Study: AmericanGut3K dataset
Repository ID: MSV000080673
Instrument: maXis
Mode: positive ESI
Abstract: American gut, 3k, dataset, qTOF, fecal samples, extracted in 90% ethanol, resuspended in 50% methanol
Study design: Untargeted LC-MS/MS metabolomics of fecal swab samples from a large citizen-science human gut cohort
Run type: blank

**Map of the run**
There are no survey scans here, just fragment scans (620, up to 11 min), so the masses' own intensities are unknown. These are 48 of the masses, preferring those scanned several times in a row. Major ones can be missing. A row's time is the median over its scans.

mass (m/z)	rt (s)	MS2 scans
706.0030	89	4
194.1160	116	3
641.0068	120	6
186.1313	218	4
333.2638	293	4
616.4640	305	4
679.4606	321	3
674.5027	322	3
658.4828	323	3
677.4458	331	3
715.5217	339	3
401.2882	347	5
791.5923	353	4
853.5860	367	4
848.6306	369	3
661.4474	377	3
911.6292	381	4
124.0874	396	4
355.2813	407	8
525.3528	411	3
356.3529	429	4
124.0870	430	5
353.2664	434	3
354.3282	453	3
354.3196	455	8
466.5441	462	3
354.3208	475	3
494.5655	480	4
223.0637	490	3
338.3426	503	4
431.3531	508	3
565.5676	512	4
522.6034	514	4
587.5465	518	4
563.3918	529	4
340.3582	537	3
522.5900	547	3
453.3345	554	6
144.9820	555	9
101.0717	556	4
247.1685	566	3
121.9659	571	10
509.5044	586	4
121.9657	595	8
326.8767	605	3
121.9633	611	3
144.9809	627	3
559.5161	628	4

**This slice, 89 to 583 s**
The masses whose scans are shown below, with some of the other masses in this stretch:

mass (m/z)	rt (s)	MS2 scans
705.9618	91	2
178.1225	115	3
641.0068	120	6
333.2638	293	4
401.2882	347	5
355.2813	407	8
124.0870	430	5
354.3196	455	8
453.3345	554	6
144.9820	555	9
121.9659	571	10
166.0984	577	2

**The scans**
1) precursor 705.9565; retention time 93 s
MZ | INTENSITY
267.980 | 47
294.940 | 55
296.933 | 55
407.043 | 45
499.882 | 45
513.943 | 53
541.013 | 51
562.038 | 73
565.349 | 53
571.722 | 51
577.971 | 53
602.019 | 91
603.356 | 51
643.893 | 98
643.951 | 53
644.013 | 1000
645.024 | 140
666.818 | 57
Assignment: Best formula C14H16FN7O19P2 as [M+K]+; not identified further.

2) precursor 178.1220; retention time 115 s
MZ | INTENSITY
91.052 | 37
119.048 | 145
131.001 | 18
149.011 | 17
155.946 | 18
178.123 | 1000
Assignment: Composition C11H16NO+; not identified further.

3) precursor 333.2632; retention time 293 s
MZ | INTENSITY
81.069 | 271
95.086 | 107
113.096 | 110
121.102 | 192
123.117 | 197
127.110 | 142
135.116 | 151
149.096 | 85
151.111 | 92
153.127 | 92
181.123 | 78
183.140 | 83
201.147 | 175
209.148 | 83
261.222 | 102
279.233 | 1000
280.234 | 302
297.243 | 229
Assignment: Ion C18H37O5+, likely [M+H]+ of C18H36O5; structure open.
Candidates for C18H36O5 [M+H]+, with the chance of each: 10,11,12-trihydroxyoctadecanoic acid, CCCCCCC(O)C(O)C(O)CCCCCCCCC(=O)O, p=0.09 | 9,11,12-trihydroxyoctadecanoic acid, CCCCCCC(O)C(O)CC(O)CCCCCCCC(=O)O, p=0.04 | 9,10,12-trihydroxyoctadecanoic acid, CCCCCCC(O)CC(O)C(O)CCCCCCCC(=O)O, p=0.04 | Isophloionolic acid, O=C(O)CCCCCCCC(O)C(O)CCCCCCCCO, p=0.03 | other, p=0.80

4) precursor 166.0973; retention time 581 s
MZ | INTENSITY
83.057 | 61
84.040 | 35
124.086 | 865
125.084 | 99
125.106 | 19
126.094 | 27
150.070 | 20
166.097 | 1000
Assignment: Ion C8H12N3O+, likely [M+H]+ of C8H11N3O; structure open.

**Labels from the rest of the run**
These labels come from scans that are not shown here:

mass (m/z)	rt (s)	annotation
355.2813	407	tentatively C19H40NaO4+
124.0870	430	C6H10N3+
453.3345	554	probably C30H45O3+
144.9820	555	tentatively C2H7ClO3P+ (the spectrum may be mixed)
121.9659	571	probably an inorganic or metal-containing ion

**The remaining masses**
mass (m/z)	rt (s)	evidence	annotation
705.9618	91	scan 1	probably C14H16FN7O19P2 [M+K]+
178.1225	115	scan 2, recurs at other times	C11H16NO+ (perhaps background, or a peak's tail)
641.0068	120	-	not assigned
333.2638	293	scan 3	probably C18H36O5 [M+H]+
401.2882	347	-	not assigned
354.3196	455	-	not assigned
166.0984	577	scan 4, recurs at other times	probably C8H11N3O [M+H]+ (perhaps background, or a peak's tail)